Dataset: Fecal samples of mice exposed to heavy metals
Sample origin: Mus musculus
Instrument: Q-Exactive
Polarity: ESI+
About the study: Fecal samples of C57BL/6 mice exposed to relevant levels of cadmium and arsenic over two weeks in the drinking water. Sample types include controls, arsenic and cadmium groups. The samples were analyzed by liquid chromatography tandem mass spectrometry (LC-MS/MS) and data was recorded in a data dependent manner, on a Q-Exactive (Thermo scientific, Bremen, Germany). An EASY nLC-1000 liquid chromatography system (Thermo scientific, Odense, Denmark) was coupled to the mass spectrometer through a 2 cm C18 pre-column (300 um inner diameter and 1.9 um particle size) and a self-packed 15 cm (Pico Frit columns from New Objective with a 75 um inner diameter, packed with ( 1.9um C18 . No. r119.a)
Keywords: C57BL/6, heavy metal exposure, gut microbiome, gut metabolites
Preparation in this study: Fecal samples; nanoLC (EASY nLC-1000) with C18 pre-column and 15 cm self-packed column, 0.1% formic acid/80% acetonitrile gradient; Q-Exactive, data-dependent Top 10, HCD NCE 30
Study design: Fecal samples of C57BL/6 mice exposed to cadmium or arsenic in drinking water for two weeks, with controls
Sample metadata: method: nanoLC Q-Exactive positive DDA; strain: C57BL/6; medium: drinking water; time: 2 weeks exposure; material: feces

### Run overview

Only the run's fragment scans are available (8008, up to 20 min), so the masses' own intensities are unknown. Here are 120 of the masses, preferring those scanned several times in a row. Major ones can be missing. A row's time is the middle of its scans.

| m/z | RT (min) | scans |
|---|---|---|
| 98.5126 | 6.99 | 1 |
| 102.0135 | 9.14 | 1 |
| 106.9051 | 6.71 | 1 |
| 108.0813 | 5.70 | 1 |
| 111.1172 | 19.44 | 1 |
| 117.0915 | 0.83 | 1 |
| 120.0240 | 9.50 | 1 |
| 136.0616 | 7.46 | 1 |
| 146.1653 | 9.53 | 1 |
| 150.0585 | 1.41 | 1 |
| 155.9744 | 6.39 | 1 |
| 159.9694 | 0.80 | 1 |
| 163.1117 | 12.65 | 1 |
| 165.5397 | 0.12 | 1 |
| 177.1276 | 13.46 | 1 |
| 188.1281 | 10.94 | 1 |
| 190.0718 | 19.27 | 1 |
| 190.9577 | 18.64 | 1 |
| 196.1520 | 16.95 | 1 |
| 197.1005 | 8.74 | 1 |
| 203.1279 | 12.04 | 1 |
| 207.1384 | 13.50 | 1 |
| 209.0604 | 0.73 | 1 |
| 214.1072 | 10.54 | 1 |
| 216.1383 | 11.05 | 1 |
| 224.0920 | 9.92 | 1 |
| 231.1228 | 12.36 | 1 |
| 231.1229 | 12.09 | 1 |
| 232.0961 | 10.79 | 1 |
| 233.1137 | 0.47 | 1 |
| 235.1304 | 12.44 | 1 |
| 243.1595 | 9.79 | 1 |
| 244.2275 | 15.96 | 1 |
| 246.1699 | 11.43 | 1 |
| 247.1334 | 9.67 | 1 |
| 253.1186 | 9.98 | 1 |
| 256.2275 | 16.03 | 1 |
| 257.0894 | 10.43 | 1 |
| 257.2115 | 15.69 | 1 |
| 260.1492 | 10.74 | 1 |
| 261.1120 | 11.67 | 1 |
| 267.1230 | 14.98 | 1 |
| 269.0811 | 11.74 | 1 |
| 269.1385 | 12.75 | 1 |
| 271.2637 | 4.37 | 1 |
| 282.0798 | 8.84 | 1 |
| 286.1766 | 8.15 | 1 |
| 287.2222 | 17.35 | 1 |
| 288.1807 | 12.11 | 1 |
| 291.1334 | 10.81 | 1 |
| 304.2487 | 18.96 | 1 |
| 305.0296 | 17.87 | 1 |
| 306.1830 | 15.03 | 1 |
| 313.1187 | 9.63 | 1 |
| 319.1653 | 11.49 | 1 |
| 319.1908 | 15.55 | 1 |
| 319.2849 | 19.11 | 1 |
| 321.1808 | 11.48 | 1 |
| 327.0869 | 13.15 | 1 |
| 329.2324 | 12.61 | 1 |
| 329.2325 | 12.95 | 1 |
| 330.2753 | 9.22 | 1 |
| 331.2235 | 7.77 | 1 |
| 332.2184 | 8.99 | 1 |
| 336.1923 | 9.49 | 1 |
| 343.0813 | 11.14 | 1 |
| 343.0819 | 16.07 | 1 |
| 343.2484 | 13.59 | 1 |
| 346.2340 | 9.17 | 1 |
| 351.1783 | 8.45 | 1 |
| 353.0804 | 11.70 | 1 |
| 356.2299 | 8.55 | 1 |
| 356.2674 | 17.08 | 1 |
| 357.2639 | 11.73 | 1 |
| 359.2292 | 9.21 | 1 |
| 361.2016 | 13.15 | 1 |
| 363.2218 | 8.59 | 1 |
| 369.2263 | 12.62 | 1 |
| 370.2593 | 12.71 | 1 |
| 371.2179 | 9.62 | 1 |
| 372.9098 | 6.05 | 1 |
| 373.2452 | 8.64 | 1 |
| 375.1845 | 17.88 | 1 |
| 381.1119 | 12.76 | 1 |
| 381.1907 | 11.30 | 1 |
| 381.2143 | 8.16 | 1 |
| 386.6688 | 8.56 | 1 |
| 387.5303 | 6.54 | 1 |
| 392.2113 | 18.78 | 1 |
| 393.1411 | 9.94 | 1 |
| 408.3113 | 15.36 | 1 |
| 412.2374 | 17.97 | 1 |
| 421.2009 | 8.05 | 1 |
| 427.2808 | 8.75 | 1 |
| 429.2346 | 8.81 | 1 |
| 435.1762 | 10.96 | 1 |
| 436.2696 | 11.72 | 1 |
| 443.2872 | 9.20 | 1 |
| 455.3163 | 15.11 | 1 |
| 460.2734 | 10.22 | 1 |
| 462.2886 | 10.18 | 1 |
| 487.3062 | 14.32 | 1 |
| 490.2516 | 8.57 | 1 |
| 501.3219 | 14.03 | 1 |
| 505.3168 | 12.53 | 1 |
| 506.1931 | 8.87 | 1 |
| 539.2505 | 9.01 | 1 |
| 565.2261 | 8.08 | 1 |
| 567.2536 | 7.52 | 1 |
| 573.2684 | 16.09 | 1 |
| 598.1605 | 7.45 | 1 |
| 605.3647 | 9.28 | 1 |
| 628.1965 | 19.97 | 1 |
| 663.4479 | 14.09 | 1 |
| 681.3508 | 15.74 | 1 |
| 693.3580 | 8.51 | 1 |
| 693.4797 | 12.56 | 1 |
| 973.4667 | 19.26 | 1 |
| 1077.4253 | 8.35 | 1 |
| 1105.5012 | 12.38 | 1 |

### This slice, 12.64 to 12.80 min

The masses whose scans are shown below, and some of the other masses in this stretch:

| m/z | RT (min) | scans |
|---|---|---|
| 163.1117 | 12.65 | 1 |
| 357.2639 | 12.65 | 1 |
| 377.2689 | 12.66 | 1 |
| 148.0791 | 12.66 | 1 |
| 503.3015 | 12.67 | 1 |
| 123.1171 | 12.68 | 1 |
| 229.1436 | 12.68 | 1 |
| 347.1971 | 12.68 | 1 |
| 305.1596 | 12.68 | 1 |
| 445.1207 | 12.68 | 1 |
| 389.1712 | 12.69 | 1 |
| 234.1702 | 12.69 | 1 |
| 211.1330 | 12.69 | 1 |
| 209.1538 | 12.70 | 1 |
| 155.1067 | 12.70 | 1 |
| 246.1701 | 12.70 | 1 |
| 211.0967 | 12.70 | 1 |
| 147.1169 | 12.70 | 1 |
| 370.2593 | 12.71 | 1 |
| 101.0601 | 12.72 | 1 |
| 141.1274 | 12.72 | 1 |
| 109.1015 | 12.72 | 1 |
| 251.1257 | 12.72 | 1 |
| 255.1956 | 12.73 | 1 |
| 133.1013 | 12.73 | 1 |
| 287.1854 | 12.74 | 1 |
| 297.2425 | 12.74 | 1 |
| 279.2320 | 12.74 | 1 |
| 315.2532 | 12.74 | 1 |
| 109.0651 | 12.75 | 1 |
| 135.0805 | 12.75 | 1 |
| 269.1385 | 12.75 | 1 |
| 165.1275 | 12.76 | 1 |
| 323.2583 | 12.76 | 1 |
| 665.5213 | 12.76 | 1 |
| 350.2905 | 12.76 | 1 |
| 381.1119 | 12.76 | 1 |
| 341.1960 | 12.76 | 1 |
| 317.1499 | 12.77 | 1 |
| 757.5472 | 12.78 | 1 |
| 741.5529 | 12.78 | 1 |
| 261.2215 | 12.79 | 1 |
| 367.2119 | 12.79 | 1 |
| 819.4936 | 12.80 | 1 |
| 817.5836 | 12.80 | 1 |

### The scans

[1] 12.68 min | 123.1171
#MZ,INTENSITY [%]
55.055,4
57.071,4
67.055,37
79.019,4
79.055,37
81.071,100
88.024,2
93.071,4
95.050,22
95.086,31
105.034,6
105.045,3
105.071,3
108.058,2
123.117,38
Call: Ion formula C9H15+; adduct and structure open. May be an in-source fragment.
Annotated peaks: 55.055 C4H7+; 67.055 C5H7+; 79.055 C6H7+; 81.071 C6H9+; 95.086 C7H11+; 123.117 C9H15+ (precursor)

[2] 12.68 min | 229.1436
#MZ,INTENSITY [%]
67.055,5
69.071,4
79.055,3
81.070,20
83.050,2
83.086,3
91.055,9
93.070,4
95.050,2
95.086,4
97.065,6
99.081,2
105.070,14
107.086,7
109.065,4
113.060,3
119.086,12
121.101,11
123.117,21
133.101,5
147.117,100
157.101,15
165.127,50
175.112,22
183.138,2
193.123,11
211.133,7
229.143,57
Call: [M+H]+ of FA 12:2;O2, C12H20O4; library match, given at the level the spectrum supports. Belongs to fatty acid.
Annotated peaks: 67.055 C5H7+; 69.071 C5H9+; 79.055 C6H7+; 81.070 C6H9+; 83.050 C5H7O+; 83.086 C6H11+; 91.055 C7H7+; 93.070 C7H9+; 95.050 C6H7O+; 95.086 C7H11+; 97.065 C6H9O+; 99.081 C6H11O+; 105.070 C8H9+; 107.086 C8H11+; 109.065 C7H9O+; 113.060 C6H9O2+; 119.086 C9H11+; 121.101 C9H13+; 123.117 C9H15+; 133.101 C10H13+; 147.117 C11H15+; 157.101 C12H13+; 165.127 C11H17O+; 175.112 C12H15O+; 183.138 C11H19O2+; 193.123 C12H17O2+; 229.143 C12H21O4+ (precursor)

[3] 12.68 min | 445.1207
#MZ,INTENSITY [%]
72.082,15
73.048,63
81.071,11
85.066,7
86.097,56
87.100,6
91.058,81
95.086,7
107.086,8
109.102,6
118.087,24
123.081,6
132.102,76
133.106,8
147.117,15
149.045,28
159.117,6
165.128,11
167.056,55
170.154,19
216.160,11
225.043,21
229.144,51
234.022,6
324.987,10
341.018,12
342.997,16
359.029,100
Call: Likely siloxane background ion.

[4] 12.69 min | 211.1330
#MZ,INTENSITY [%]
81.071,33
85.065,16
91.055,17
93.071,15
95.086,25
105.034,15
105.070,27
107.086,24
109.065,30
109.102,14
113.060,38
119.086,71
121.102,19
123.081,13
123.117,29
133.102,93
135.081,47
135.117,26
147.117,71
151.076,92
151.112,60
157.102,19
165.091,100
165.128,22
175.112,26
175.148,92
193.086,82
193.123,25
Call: Ion formula C12H19O3+; adduct and structure open.
Annotated peaks: 81.071 C6H9+; 85.065 C5H9O+; 91.055 C7H7+; 93.071 C7H9+; 95.086 C7H11+; 105.034 C7H5O+; 105.070 C8H9+; 107.086 C8H11+; 109.065 C7H9O+; 109.102 C8H13+; 113.060 C6H9O2+; 119.086 C9H11+; 121.102 C9H13+; 123.081 C8H11O+; 123.117 C9H15+; 133.102 C10H13+; 135.081 C9H11O+; 135.117 C10H15+; 147.117 C11H15+; 151.076 C9H11O2+; 151.112 C10H15O+; 157.102 C12H13+; 165.091 C10H13O2+; 165.128 C11H17O+; 175.112 C12H15O+; 193.123 C12H17O2+

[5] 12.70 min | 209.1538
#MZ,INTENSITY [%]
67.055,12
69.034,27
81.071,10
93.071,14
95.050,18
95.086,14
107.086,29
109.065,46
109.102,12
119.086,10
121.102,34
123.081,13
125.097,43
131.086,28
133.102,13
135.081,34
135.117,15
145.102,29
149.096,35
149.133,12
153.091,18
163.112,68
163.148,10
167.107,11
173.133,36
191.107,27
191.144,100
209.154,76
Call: Ion formula C13H21O2+; adduct and structure open.
Annotated peaks: 67.055 C5H7+; 69.034 C4H5O+; 81.071 C6H9+; 93.071 C7H9+; 95.050 C6H7O+; 95.086 C7H11+; 107.086 C8H11+; 109.065 C7H9O+; 109.102 C8H13+; 119.086 C9H11+; 121.102 C9H13+; 123.081 C8H11O+; 125.097 C8H13O+; 131.086 C10H11+; 133.102 C10H13+; 135.081 C9H11O+; 135.117 C10H15+; 145.102 C11H13+; 149.096 C10H13O+; 149.133 C11H17+; 153.091 C9H13O2+; 163.112 C11H15O+; 163.148 C12H19+; 167.107 C10H15O2+; 173.133 C13H17+; 191.144 C13H19O+; 209.154 C13H21O2+ (precursor)

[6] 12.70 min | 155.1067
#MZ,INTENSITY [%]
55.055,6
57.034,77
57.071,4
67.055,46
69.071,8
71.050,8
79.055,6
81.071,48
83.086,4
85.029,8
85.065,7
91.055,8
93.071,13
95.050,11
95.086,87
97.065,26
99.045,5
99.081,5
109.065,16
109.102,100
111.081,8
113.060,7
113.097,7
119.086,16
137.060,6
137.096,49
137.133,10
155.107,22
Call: Ion formula C9H15O2+; adduct and structure open.
Annotated peaks: 55.055 C4H7+; 57.034 C3H5O+; 57.071 C4H9+; 67.055 C5H7+; 69.071 C5H9+; 71.050 C4H7O+; 79.055 C6H7+; 81.071 C6H9+; 83.086 C6H11+; 85.029 C4H5O2+; 85.065 C5H9O+; 91.055 C7H7+; 93.071 C7H9+; 95.050 C6H7O+; 95.086 C7H11+; 97.065 C6H9O+; 99.045 C5H7O2+; 99.081 C6H11O+; 109.065 C7H9O+; 109.102 C8H13+; 111.081 C7H11O+; 113.060 C6H9O2+; 113.097 C7H13O+; 119.086 C9H11+; 137.096 C9H13O+; 155.107 C9H15O2+ (precursor)

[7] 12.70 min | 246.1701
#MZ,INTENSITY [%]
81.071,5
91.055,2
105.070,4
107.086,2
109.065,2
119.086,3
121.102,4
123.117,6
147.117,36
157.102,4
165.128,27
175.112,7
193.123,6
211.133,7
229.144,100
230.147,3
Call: Ion formula C12H24NO4+; adduct and structure open. Likely class: Fatty Acyls.
Annotated peaks: 81.071 C6H9+; 105.070 C8H9+; 121.102 C9H13+; 123.117 C9H15+; 147.117 C11H15+; 157.102 C12H13+; 165.128 C11H17O+; 175.112 C12H15O+; 193.123 C12H17O2+; 211.133 C12H19O3+; 229.144 C12H21O4+

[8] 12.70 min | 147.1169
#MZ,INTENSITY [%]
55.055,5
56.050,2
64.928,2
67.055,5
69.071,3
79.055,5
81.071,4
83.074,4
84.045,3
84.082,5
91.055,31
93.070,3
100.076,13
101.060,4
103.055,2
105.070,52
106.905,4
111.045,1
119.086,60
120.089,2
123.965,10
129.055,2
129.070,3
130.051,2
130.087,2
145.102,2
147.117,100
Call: Ion formula C11H15+; adduct and structure open. May be an in-source fragment.
Annotated peaks: 55.055 C4H7+; 67.055 C5H7+; 69.071 C5H9+; 79.055 C6H7+; 81.071 C6H9+; 91.055 C7H7+; 93.070 C7H9+; 105.070 C8H9+; 119.086 C9H11+; 147.117 C11H15+ (precursor)

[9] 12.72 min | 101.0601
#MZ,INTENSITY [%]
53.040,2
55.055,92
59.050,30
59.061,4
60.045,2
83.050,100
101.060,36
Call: Ion formula C5H9O2+; adduct and structure open. Likely class: Lactones. May be an in-source fragment.
Annotated peaks: 55.055 C4H7+; 59.050 C3H7O+; 83.050 C5H7O+; 101.060 C5H9O2+ (precursor)

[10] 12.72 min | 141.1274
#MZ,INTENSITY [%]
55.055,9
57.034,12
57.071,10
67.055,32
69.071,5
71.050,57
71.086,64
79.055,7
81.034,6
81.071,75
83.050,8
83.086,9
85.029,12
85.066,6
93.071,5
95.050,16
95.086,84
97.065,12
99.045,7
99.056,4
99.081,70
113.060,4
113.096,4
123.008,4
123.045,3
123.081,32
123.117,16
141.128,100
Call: Ion formula C9H17O+; adduct and structure open.
Annotated peaks: 55.055 C4H7+; 57.034 C3H5O+; 57.071 C4H9+; 67.055 C5H7+; 69.071 C5H9+; 71.050 C4H7O+; 71.086 C5H11+; 79.055 C6H7+; 81.071 C6H9+; 83.050 C5H7O+; 83.086 C6H11+; 85.066 C5H9O+; 93.071 C7H9+; 95.086 C7H11+; 97.065 C6H9O+; 99.081 C6H11O+; 113.096 C7H13O+; 123.117 C9H15+; 141.128 C9H17O+ (precursor)

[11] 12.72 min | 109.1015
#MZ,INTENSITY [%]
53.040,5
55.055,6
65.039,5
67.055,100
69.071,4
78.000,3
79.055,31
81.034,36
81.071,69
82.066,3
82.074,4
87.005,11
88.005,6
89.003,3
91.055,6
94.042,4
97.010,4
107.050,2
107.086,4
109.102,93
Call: Ion formula C8H13+; adduct and structure open.
Annotated peaks: 53.040 C4H5+; 55.055 C4H7+; 65.039 C5H5+; 67.055 C5H7+; 79.055 C6H7+; 81.071 C6H9+; 109.102 C8H13+ (precursor)

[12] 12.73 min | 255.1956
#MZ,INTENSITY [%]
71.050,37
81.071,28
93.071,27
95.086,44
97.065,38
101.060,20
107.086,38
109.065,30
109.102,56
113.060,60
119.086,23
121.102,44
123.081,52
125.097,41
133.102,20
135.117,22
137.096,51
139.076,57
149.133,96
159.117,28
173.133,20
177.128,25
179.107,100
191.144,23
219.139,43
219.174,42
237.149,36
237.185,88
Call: C15H27O3+; most likely C15H26O3 as [M+H]+. No structure assigned.
Annotated peaks: 71.050 C4H7O+; 81.071 C6H9+; 93.071 C7H9+; 95.086 C7H11+; 97.065 C6H9O+; 101.060 C5H9O2+; 107.086 C8H11+; 109.065 C7H9O+; 109.102 C8H13+; 113.060 C6H9O2+; 119.086 C9H11+; 121.102 C9H13+; 123.081 C8H11O+; 125.097 C8H13O+; 133.102 C10H13+; 135.117 C10H15+; 137.096 C9H13O+; 139.076 C8H11O2+; 149.133 C11H17+; 159.117 C12H15+; 173.133 C13H17+; 177.128 C12H17O+; 191.144 C13H19O+; 237.185 C15H25O2+

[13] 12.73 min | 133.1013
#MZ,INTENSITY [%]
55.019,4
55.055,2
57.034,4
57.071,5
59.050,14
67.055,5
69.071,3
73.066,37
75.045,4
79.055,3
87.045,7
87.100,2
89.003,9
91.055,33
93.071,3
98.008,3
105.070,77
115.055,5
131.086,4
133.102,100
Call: Ion formula C10H13+; adduct and structure open.
Annotated peaks: 57.071 C4H9+; 67.055 C5H7+; 79.055 C6H7+; 91.055 C7H7+; 93.071 C7H9+; 105.070 C8H9+; 133.102 C10H13+ (precursor)

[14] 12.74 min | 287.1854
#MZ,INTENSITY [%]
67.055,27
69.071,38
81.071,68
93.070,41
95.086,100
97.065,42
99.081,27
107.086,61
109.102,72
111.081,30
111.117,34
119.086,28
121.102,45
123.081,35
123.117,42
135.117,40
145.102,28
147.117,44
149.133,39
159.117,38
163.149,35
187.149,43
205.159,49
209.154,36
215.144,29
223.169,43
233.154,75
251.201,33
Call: C15H27O5+; most likely C15H26O5 as [M+H]+. No structure assigned.
Annotated peaks: 67.055 C5H7+; 69.071 C5H9+; 81.071 C6H9+; 93.070 C7H9+; 95.086 C7H11+; 97.065 C6H9O+; 99.081 C6H11O+; 107.086 C8H11+; 109.102 C8H13+; 111.081 C7H11O+; 111.117 C8H15+; 119.086 C9H11+; 121.102 C9H13+; 123.081 C8H11O+; 123.117 C9H15+; 135.117 C10H15+; 145.102 C11H13+; 147.117 C11H15+; 149.133 C11H17+; 159.117 C12H15+; 163.149 C12H19+; 187.149 C14H19+; 205.159 C14H21O+; 209.154 C13H21O2+; 215.144 C15H19O+; 223.169 C14H23O2+; 233.154 C15H21O2+

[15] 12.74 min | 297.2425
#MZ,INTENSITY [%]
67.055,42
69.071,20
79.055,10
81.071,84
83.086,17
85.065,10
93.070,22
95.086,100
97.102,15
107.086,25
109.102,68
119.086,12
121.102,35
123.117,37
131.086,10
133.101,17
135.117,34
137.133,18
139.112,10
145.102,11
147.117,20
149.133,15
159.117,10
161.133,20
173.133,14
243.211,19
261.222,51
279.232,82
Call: Ion formula C18H33O3+; adduct and structure open.
Annotated peaks: 67.055 C5H7+; 69.071 C5H9+; 79.055 C6H7+; 81.071 C6H9+; 83.086 C6H11+; 85.065 C5H9O+; 93.070 C7H9+; 95.086 C7H11+; 97.102 C7H13+; 107.086 C8H11+; 109.102 C8H13+; 119.086 C9H11+; 121.102 C9H13+; 123.117 C9H15+; 131.086 C10H11+; 133.101 C10H13+; 135.117 C10H15+; 137.133 C10H17+; 139.112 C9H15O+; 145.102 C11H13+; 147.117 C11H15+; 149.133 C11H17+; 159.117 C12H15+; 161.133 C12H17+; 243.211 C18H27+; 261.222 C18H29O+; 279.232 C18H31O2+

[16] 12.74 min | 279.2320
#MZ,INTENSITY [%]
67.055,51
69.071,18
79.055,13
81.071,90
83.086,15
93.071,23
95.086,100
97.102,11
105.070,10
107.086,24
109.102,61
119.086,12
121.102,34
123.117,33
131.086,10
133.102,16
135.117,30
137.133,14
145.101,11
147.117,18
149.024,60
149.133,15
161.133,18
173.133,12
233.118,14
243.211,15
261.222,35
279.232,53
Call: Ion formula C18H31O2+; adduct and structure open. Likely class: Fatty Acyls.
Annotated peaks: 67.055 C5H7+; 69.071 C5H9+; 79.055 C6H7+; 81.071 C6H9+; 83.086 C6H11+; 93.071 C7H9+; 95.086 C7H11+; 97.102 C7H13+; 105.070 C8H9+; 107.086 C8H11+; 109.102 C8H13+; 119.086 C9H11+; 121.102 C9H13+; 123.117 C9H15+; 131.086 C10H11+; 133.102 C10H13+; 135.117 C10H15+; 137.133 C10H17+; 145.101 C11H13+; 147.117 C11H15+; 149.133 C11H17+; 161.133 C12H17+; 243.211 C18H27+; 261.222 C18H29O+; 279.232 C18H31O2+ (precursor)

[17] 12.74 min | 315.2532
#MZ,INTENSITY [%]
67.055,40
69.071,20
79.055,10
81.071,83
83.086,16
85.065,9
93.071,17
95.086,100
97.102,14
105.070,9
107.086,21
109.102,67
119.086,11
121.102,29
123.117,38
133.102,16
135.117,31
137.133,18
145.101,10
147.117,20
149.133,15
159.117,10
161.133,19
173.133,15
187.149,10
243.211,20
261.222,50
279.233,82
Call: C18H35O4+; most likely C18H34O4 as [M+H]+. No structure assigned.
Chance of each structure for C18H34O4 [M+H]+: 18-hydroxy-(9,10)-epoxy-octadecanoate, O=C(O)CCCCCCCC1OC1CCCCCCCCO: 0.10; other: 0.90
Annotated peaks: 67.055 C5H7+; 69.071 C5H9+; 79.055 C6H7+; 81.071 C6H9+; 83.086 C6H11+; 85.065 C5H9O+; 93.071 C7H9+; 95.086 C7H11+; 97.102 C7H13+; 105.070 C8H9+; 107.086 C8H11+; 109.102 C8H13+; 119.086 C9H11+; 121.102 C9H13+; 123.117 C9H15+; 133.102 C10H13+; 135.117 C10H15+; 137.133 C10H17+; 145.101 C11H13+; 147.117 C11H15+; 149.133 C11H17+; 159.117 C12H15+; 161.133 C12H17+; 173.133 C13H17+; 243.211 C18H27+; 261.222 C18H29O+; 279.233 C18H31O2+

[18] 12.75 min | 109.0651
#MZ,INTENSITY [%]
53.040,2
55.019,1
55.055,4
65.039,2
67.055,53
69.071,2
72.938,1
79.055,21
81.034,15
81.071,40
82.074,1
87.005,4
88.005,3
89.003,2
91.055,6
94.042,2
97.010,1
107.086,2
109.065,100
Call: Ion formula C7H9O+; adduct and structure open.
Annotated peaks: 53.040 C4H5+; 55.055 C4H7+; 65.039 C5H5+; 67.055 C5H7+; 79.055 C6H7+; 81.034 C5H5O+; 81.071 C6H9+; 91.055 C7H7+; 109.065 C7H9O+ (precursor)

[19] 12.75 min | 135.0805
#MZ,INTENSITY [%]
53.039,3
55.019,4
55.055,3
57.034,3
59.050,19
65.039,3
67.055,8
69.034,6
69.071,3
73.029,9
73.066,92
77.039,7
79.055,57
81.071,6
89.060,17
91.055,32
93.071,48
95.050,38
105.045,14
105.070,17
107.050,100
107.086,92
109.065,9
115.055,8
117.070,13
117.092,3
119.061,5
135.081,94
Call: Ion formula C9H11O+; adduct and structure open.
Annotated peaks: 59.050 C3H7O+; 67.055 C5H7+; 69.034 C4H5O+; 77.039 C6H5+; 79.055 C6H7+; 81.071 C6H9+; 91.055 C7H7+; 93.071 C7H9+; 95.050 C6H7O+; 105.070 C8H9+; 107.050 C7H7O+; 107.086 C8H11+; 109.065 C7H9O+; 117.070 C9H9+; 135.081 C9H11O+ (precursor)

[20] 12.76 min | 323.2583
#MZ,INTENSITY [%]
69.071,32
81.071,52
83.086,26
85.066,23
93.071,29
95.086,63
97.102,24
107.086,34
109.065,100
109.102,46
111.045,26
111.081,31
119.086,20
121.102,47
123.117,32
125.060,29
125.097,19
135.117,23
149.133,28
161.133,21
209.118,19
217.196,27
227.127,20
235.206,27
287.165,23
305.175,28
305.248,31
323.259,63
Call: Ion formula C20H35O3+; adduct and structure open.
Annotated peaks: 69.071 C5H9+; 81.071 C6H9+; 83.086 C6H11+; 85.066 C5H9O+; 93.071 C7H9+; 95.086 C7H11+; 97.102 C7H13+; 107.086 C8H11+; 109.065 C7H9O+; 109.102 C8H13+; 111.045 C6H7O2+; 111.081 C7H11O+; 119.086 C9H11+; 121.102 C9H13+; 123.117 C9H15+; 125.060 C7H9O2+; 125.097 C8H13O+; 135.117 C10H15+; 149.133 C11H17+; 161.133 C12H17+; 209.118 C12H17O3+; 217.196 C16H25+; 235.206 C16H27O+; 305.248 C20H33O2+; 323.259 C20H35O3+ (precursor)

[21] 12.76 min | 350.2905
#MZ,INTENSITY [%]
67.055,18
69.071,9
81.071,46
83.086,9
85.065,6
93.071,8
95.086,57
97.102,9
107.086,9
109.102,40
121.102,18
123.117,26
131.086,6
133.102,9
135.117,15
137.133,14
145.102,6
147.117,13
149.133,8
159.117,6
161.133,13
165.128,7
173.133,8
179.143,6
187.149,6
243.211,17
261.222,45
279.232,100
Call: C18H40NO5+; most likely C18H36O5 as [M+NH4]+. No structure assigned. Likely class: Fatty Acyls.
Chance of each structure for C18H36O5 [M+NH4]+: Isophloionolic acid, O=C(O)CCCCCCCC(O)C(O)CCCCCCCCO: 0.19; other: 0.81
Annotated peaks: 67.055 C5H7+; 69.071 C5H9+; 81.071 C6H9+; 83.086 C6H11+; 85.065 C5H9O+; 93.071 C7H9+; 95.086 C7H11+; 97.102 C7H13+; 107.086 C8H11+; 109.102 C8H13+; 121.102 C9H13+; 123.117 C9H15+; 131.086 C10H11+; 133.102 C10H13+; 135.117 C10H15+; 137.133 C10H17+; 145.102 C11H13+; 147.117 C11H15+; 149.133 C11H17+; 159.117 C12H15+; 161.133 C12H17+; 165.128 C11H17O+; 173.133 C13H17+; 179.143 C12H19O+; 187.149 C14H19+; 261.222 C18H29O+; 279.232 C18H31O2+

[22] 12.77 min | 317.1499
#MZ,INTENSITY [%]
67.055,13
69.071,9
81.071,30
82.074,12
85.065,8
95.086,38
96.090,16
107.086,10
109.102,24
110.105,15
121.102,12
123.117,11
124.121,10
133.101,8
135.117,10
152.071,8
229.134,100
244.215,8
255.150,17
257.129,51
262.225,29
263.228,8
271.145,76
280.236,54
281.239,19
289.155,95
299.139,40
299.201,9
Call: Ion formula C17H21N2O4+; adduct and structure open.
Annotated peaks: 67.055 C5H7+; 69.071 C5H9+; 81.071 C6H9+; 85.065 C5H9O+; 95.086 C7H11+; 107.086 C8H11+; 109.102 C8H13+; 121.102 C9H13+; 123.117 C9H15+; 133.101 C10H13+; 135.117 C10H15+; 152.071 C8H10NO2+; 229.134 C14H17N2O+; 255.150 C16H19N2O+; 257.129 C15H17N2O2+; 271.145 C16H19N2O2+; 289.155 C16H21N2O3+; 299.139 C17H19N2O3+

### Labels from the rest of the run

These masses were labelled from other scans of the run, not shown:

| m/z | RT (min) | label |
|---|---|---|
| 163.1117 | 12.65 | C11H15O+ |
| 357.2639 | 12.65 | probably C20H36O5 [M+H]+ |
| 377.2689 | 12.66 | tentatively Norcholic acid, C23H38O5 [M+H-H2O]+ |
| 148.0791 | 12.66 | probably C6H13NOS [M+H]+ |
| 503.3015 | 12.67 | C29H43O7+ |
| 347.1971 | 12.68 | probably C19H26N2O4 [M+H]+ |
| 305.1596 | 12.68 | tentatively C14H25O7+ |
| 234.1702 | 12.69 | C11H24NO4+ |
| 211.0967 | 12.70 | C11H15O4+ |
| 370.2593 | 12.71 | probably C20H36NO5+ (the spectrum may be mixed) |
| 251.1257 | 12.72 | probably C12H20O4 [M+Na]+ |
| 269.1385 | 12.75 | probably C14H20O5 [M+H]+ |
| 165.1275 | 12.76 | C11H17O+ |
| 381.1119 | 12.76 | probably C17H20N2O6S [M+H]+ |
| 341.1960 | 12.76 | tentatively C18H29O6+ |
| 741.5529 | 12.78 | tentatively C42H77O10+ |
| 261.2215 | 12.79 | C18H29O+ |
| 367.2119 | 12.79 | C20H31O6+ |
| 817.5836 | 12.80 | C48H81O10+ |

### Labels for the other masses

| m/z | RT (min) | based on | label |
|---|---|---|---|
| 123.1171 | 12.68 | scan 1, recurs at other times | C9H15+ (perhaps background, or a peak's tail) |
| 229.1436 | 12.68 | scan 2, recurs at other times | putatively FA 12:2;O2, C12H20O4 [M+H]+ (perhaps background, or a peak's tail) |
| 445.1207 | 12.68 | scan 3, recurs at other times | probably a siloxane background ion (perhaps background, or a peak's tail) |
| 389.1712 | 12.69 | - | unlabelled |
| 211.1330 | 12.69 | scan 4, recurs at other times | C12H19O3+ (perhaps background, or a peak's tail) |
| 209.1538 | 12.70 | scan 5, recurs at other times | C13H21O2+ (perhaps background, or a peak's tail) |
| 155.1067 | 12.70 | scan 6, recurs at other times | C9H15O2+ (perhaps background, or a peak's tail) |
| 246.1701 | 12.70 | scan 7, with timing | probably [M+NH4]+ of the molecule that gives 251.1257 (C12H20O4) |
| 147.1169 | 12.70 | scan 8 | C11H15+ |
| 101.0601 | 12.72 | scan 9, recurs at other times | C5H9O2+ (perhaps background, or a peak's tail) |
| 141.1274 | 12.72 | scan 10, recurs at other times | C9H17O+ (perhaps background, or a peak's tail) |
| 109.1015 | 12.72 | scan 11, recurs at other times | C8H13+ (perhaps background, or a peak's tail) |
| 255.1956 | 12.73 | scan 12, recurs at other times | probably C15H26O3 [M+H]+ (perhaps background, or a peak's tail) |
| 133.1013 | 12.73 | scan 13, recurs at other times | C10H13+ (perhaps background, or a peak's tail) |
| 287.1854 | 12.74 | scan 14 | probably C15H26O5 [M+H]+ |
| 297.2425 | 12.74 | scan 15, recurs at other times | C18H33O3+ (perhaps background, or a peak's tail) |
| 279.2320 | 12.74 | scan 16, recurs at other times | C18H31O2+ (perhaps background, or a peak's tail) |
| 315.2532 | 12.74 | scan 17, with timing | probably [M+H-H2O]+ of the molecule that gives 350.2905 (C18H36O5) |
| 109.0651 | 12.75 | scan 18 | C7H9O+ |
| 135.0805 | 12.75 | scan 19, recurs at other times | C9H11O+ (perhaps background, or a peak's tail) |
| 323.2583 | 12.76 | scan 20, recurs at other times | C20H35O3+ (perhaps background, or a peak's tail) |
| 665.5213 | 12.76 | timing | probably [2M+H]+ of the molecule that gives 350.2905 (C18H36O5) |
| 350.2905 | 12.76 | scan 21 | probably C18H36O5 [M+NH4]+ |
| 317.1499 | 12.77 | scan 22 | C17H21N2O4+ |
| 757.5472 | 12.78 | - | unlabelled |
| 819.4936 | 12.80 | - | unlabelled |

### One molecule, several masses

- At 12.72 min, 2 masses probably come from one molecule, C12H20O4: 251.1257 [M+Na]+ and 246.1701 [M+NH4]+.
- At 12.76 min, 3 masses probably come from one molecule, C18H36O5: 350.2905 [M+NH4]+, 315.2532 [M+H-H2O]+ and 665.5213 [2M+H]+.